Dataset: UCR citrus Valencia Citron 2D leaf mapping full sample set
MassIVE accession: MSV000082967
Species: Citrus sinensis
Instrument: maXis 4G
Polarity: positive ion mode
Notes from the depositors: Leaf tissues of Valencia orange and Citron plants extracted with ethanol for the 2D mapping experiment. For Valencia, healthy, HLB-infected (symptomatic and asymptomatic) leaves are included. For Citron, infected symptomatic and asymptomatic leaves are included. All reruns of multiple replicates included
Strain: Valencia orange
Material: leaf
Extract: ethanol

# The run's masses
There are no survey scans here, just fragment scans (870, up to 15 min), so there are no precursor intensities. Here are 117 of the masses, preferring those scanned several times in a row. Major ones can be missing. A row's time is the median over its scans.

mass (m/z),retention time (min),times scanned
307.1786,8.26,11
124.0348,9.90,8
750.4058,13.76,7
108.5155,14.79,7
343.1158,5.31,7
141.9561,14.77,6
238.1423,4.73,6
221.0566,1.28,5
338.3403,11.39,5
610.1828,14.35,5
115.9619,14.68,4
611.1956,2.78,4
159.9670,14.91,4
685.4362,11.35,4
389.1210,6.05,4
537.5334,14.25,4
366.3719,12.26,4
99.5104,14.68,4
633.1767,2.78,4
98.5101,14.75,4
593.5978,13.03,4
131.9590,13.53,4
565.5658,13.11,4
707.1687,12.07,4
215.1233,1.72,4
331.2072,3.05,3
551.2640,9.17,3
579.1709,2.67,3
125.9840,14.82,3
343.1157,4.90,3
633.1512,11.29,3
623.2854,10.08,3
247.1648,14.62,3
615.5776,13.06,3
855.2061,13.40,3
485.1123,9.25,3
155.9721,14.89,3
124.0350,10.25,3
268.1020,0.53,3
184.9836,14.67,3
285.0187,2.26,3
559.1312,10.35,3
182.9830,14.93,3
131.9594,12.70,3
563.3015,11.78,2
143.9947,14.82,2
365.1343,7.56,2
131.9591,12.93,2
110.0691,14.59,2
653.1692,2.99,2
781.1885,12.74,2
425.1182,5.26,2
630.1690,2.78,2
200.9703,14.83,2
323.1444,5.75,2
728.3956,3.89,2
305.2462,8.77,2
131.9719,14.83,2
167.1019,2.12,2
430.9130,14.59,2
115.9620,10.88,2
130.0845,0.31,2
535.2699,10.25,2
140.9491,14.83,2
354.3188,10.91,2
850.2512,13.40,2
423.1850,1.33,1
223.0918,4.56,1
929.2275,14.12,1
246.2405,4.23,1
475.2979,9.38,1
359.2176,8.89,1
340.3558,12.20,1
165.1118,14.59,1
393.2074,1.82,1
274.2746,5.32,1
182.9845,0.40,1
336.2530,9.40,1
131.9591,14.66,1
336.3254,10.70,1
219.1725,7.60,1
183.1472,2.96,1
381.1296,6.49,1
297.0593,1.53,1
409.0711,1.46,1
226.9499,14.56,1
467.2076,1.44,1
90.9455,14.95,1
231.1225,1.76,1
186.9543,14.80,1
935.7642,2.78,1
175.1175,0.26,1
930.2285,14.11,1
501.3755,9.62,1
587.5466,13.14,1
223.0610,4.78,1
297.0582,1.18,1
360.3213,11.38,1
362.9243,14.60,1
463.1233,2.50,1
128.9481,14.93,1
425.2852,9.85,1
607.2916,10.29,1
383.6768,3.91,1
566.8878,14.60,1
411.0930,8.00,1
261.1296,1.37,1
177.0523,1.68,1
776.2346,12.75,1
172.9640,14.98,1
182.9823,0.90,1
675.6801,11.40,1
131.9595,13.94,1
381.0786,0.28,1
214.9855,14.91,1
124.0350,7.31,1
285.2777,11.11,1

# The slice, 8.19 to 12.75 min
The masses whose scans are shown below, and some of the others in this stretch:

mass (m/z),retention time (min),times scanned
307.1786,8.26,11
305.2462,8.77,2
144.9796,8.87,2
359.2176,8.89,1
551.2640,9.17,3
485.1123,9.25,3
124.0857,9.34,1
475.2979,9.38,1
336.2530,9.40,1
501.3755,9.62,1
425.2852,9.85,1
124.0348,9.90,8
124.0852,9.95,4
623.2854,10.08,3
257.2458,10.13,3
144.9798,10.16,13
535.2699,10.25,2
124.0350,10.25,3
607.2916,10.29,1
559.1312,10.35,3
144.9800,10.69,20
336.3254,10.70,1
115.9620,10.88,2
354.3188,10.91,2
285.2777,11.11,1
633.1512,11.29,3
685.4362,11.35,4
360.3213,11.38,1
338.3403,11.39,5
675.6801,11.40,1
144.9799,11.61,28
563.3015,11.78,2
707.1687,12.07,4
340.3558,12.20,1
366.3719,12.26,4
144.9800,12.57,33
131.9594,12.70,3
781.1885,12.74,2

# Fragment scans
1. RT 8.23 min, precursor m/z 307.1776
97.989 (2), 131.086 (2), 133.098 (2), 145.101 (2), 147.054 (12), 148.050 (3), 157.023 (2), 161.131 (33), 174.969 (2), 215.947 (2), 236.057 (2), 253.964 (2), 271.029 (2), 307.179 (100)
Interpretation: Ion formula C20H23N2O+; adduct and structure open. A better scan would help confirm this. Estimated probability 0.93.
Fragment ions: 131.086: C10H11+; 145.101: C11H13+; 147.054: C8H7N2O+; 161.131: C12H17+; 307.179: C20H23N2O+ (precursor)

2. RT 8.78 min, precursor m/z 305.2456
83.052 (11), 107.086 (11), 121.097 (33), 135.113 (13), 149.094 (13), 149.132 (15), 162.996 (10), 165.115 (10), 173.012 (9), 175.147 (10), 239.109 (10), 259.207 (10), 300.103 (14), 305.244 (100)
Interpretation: Ion formula C20H33O2+; adduct and structure open. A better scan would help confirm this.

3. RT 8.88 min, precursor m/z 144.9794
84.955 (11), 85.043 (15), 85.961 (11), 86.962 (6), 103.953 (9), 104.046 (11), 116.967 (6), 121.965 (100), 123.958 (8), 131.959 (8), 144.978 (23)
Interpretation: Reads as inorganic or metal-containing ion. Estimated probability 0.80.

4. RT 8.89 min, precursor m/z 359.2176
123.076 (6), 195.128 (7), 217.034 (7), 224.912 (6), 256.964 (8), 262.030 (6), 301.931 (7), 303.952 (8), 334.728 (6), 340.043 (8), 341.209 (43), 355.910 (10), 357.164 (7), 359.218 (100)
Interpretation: Ion formula C20H32NaO4+; adduct and structure open. A better scan would help confirm this.

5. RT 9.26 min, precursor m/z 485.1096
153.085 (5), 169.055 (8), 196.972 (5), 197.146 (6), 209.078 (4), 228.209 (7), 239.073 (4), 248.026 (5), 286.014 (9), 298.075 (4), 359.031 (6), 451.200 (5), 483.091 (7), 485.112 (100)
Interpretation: Ion formula probably C23H21F3N2NaO3S+. Another ion of the same compound would help confirm this. Estimated probability 0.68.
Fragment ions: 153.085: C5H14FN2S+; 169.055: C6H8F2N2Na+; 239.073: C12H15O3S+; 485.112: C23H21F3N2NaO3S+ (precursor)

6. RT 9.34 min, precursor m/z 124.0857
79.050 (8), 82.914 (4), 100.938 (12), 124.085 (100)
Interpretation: Ion formula probably C6H10N3+. A better scan would help confirm this.

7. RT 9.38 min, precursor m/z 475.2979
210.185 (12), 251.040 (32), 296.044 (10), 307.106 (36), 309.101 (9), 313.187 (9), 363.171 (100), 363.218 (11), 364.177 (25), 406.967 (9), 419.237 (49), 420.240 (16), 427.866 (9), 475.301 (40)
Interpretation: Ion formula probably C28H44O4P+.

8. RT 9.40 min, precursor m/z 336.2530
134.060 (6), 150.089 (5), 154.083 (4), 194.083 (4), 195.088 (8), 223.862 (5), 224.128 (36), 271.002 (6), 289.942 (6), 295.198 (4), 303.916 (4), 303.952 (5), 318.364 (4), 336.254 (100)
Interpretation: Ion C20H34NO3+, likely [M+H]+ of C20H33NO3; structure open. Estimated probability 0.75.
Fragment ions: 134.060: C8H8NO+; 224.128: C12H18NO3+; 336.254: C20H34NO3+ (precursor)

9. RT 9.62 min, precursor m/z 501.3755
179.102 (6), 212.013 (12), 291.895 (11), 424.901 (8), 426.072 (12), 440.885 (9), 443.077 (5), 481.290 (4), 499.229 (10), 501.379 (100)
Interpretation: Ion formula probably C26H54NaO7+. Another ion of the same compound would help confirm this.

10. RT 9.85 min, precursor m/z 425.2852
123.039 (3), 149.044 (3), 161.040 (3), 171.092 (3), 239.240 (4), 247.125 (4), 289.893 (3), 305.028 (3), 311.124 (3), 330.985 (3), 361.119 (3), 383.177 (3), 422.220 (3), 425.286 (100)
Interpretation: Ion formula probably C22H42NaO6+. Another ion of the same compound would help confirm this.

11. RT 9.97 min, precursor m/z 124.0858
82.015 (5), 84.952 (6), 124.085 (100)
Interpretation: Ion formula probably C6H10N3+. A better scan would help confirm this.

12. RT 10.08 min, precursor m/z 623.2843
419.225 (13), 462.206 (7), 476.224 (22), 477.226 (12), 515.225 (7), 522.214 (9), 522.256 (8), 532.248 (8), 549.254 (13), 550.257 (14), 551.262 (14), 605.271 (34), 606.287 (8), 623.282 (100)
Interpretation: Ion formula probably C36H39N4O6+. A better scan would help confirm this. Estimated probability 0.79.
Structure candidates for C36H38N4O6 [M+H]+, most likely first: COC(=O)CCC1=C(C)c2cc3[nH]c(cc4[nH]c(cc5nc(cc1n2)C(CCC(=O)OC)=C5C)c(C1CO1)c4C)c(C1CO1)c3C 9%; COC(=O)CCc1c(C)c2cc3nc(cc4nc(cc5[nH]c(cc1[nH]2)c(CCC(=O)OC)c5C)C(CC=O)=C4C)C(CC=O)=C3C 8%; none of these 83%
Fragment ions: 462.206: C31H28NO3+; 515.225: C29H31N4O5+; 522.214: C35H28N3O2+; 532.248: C35H34NO4+ (loss of CH5N3O2); 550.257: C35H36NO5+ (loss of CH3N3O); 551.262: C33H35N4O4+ (loss of C3H4O2); 605.271: C36H37N4O5+ (loss of H2O); 623.282: C36H39N4O6+ (precursor)

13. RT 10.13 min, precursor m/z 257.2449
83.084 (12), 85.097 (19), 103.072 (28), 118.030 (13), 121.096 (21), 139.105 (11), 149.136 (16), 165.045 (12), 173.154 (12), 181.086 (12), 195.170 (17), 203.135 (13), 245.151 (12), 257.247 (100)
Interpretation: Ion formula C16H33O2+; adduct and structure open. A better scan would help confirm this. Some main peaks are unassigned, so the spectrum may be mixed.

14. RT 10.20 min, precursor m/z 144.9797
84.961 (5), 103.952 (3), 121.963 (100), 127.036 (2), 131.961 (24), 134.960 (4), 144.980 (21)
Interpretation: Reads as inorganic or metal-containing ion. A better scan would help confirm this. Estimated probability 0.63.

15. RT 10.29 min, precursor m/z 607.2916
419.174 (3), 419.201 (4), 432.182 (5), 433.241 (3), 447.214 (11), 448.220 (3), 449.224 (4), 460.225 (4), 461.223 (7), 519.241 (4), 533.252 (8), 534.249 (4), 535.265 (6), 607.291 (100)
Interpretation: Ion formula probably C36H39N4O5+. A better scan would help confirm this. Estimated probability 0.76.
Structure candidates for C36H38N4O5 [M+H]+, most likely first: C=CC1=C(C)C2=NC1=CC1=NC(=CC3=NC(=Cc4[nH]c(c(=C(C)O)c4C)=C2)C(C)=C3CCC(=O)OC)C(CCC(=O)OC)=C1C 15%; C=CC1=C(C)C2=NC1=Cc1[nH]c(c(=C(C)O)c1C)=CC1=NC(=CC3=NC(=C2)C(C)=C3CCC(=O)OC)C(CCC(=O)OC)=C1C 13%; C=Cc1c(C)c2cc3[nH]c(c(C)c3C=C)c(=O)c3nc(cc4[nH]c(cc1[nH]2)c(C)c4CCC(=O)OC)C(CCC(=O)OC)=C3C 8%; C=Cc1c(C)c2cc3nc(cc4[nH]c(cc5nc(cc1[nH]2)C1(C)OC51C=C)c(C)c4CCC(=O)OC)C(CCC(=O)OC)=C3C 7%; C=CC1=C(C)C2=NC1=CC1=C(O)C(C)(C=C)C(=CC3=NC(=CC4=NC(=C2)C(C)=C4CCC(=O)OC)C(CCC(=O)OC)=C3C)N1 4%; none of these 53%
Fragment ions: 419.201: C30H27O2+; 448.220: C26H30N3O4+; 461.223: C31H29N2O2+; 519.241: C32H31N4O3+ (loss of C4H8O2); 533.252: C33H33N4O3+ (loss of C3H6O2); 535.265: C33H35N4O3+ (loss of C3H4O2); 607.291: C36H39N4O5+ (precursor)

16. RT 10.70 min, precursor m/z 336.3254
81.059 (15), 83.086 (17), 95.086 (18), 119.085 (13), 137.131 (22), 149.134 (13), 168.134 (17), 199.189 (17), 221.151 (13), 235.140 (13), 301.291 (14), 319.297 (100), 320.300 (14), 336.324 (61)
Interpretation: Ion formula probably C22H42NO+.

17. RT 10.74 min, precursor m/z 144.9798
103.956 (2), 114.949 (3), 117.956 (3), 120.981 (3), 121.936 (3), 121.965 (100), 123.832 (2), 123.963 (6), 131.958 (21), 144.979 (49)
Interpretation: Reads as inorganic or metal-containing ion. Estimated probability 0.80.

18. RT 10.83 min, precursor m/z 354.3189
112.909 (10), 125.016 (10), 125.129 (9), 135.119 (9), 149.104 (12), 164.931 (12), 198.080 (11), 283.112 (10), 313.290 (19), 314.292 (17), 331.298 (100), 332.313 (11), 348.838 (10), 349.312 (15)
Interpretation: No confident formula. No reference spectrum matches.

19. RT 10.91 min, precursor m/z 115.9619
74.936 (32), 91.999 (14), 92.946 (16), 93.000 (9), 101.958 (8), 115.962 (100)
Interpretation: Reads as inorganic or metal-containing ion. A better scan would help confirm this. Estimated probability 0.71.

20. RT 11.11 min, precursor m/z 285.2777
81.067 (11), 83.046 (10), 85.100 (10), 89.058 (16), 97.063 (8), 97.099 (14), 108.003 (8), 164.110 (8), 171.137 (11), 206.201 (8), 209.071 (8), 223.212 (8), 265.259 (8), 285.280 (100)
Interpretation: Ion formula probably C18H37O2+.

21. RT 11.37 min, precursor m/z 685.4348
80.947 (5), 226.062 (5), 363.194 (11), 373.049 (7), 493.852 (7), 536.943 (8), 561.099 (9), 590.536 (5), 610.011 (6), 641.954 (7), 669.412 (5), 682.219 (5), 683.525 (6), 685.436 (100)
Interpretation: Ion formula C42H63NaO4P+; adduct and structure open. Another ion of the same compound would help confirm this.

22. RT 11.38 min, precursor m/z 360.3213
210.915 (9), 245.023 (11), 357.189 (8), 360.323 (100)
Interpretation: Ion formula probably C22H43NNaO+. Another ion of the same compound would help confirm this.

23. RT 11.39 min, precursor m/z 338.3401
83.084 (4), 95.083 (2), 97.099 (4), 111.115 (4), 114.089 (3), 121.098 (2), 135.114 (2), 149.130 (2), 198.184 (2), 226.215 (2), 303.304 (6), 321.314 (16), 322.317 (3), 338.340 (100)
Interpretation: Ion formula C22H44NO+; adduct and structure open. A better scan would help confirm this. Estimated probability 0.97.
Fragment ions: 198.184: C12H24NO+; 226.215: C14H28NO+; 303.304: C22H39+ (loss of H2O + NH3); 321.314: C22H41O+ (loss of NH3); 338.340: C22H44NO+ (precursor)

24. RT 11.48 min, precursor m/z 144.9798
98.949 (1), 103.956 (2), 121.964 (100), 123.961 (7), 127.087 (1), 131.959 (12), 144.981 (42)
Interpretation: Reads as inorganic or metal-containing ion. A better scan would help confirm this. Estimated probability 0.71.

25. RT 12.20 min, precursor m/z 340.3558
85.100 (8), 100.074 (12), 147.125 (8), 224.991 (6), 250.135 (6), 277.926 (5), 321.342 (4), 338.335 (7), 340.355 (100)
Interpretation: Ion formula probably C22H46NO+. A better scan would help confirm this.

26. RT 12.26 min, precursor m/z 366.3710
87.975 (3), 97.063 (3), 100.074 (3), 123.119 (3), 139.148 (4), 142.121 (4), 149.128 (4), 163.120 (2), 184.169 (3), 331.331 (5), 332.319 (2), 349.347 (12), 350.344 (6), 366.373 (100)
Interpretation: Probably FA 24:1 amide, C24H47NO, as [M+H]+.

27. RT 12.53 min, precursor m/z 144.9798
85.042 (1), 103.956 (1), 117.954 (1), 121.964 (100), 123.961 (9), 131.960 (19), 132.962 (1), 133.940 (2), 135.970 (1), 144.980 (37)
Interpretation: Reads as inorganic or metal-containing ion. Estimated probability 0.80.

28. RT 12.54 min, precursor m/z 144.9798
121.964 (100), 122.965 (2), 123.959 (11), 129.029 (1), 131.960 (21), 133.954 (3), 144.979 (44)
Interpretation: Reads as inorganic or metal-containing ion. A better scan would help confirm this. Estimated probability 0.60.

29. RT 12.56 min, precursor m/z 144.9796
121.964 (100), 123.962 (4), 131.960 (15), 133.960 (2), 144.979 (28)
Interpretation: Reads as inorganic or metal-containing ion. A better scan would help confirm this. Estimated probability 0.61.

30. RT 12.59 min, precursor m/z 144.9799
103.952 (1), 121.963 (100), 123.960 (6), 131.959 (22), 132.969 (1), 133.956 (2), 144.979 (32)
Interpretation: Reads as inorganic or metal-containing ion. A better scan would help confirm this. Estimated probability 0.58.

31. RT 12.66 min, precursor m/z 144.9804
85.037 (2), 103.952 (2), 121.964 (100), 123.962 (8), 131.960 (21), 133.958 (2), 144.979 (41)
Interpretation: Reads as inorganic or metal-containing ion. Estimated probability 0.80.

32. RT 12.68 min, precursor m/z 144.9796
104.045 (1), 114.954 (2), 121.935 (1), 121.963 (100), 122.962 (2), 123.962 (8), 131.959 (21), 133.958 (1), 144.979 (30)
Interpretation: Reads as inorganic or metal-containing ion. A better scan would help confirm this. Estimated probability 0.67.

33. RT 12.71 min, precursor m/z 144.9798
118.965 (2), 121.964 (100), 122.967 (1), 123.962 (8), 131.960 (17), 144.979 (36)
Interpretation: Reads as inorganic or metal-containing ion. A better scan would help confirm this. Estimated probability 0.66.

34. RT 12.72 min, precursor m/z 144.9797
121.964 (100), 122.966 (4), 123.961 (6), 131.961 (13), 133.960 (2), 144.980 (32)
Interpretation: Reads as inorganic or metal-containing ion. A better scan would help confirm this. Estimated probability 0.65.

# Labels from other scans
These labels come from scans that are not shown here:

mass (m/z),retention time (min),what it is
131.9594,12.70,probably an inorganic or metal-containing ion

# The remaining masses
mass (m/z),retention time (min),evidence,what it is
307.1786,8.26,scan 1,probably C20H23N2O+
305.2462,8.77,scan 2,probably C20H33O2+
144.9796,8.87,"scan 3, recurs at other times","probably an inorganic or metal-containing ion (perhaps background, or a peak's tail)"
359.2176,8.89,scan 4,probably C20H32NaO4+
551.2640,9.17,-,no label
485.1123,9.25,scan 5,tentatively C23H21F3N2NaO3S+
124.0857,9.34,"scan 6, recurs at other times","tentatively C6H10N3+ (perhaps background, or a peak's tail)"
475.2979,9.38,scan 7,tentatively C28H44O4P+
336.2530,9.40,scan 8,probably C20H33NO3 [M+H]+
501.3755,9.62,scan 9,tentatively C26H54NaO7+
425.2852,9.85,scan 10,tentatively C22H42NaO6+
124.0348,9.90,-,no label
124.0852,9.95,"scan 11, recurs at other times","tentatively C6H10N3+ (perhaps background, or a peak's tail)"
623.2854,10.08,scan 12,tentatively C36H39N4O6+
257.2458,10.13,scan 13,probably C16H33O2+ (the spectrum may be mixed)
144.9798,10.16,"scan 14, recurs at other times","probably an inorganic or metal-containing ion (perhaps background, or a peak's tail)"
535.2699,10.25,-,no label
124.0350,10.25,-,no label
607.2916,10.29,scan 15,tentatively C36H39N4O5+
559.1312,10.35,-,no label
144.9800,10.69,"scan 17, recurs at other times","probably an inorganic or metal-containing ion (perhaps background, or a peak's tail)"
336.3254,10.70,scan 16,tentatively C22H42NO+
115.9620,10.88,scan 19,probably an inorganic or metal-containing ion
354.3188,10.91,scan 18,no label
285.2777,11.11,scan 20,tentatively C18H37O2+
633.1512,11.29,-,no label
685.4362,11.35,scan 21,probably C42H63NaO4P+
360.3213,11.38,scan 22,tentatively C22H43NNaO+
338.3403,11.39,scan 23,probably C22H44NO+
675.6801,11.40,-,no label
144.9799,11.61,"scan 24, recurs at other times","probably an inorganic or metal-containing ion (perhaps background, or a peak's tail)"
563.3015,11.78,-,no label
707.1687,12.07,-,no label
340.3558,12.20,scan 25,tentatively C22H46NO+
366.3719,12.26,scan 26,"likely FA 24:1 amide, C24H47NO [M+H]+, usually a lab contaminant"
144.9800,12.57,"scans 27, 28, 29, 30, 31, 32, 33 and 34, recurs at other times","probably an inorganic or metal-containing ion (perhaps background, or a peak's tail)"
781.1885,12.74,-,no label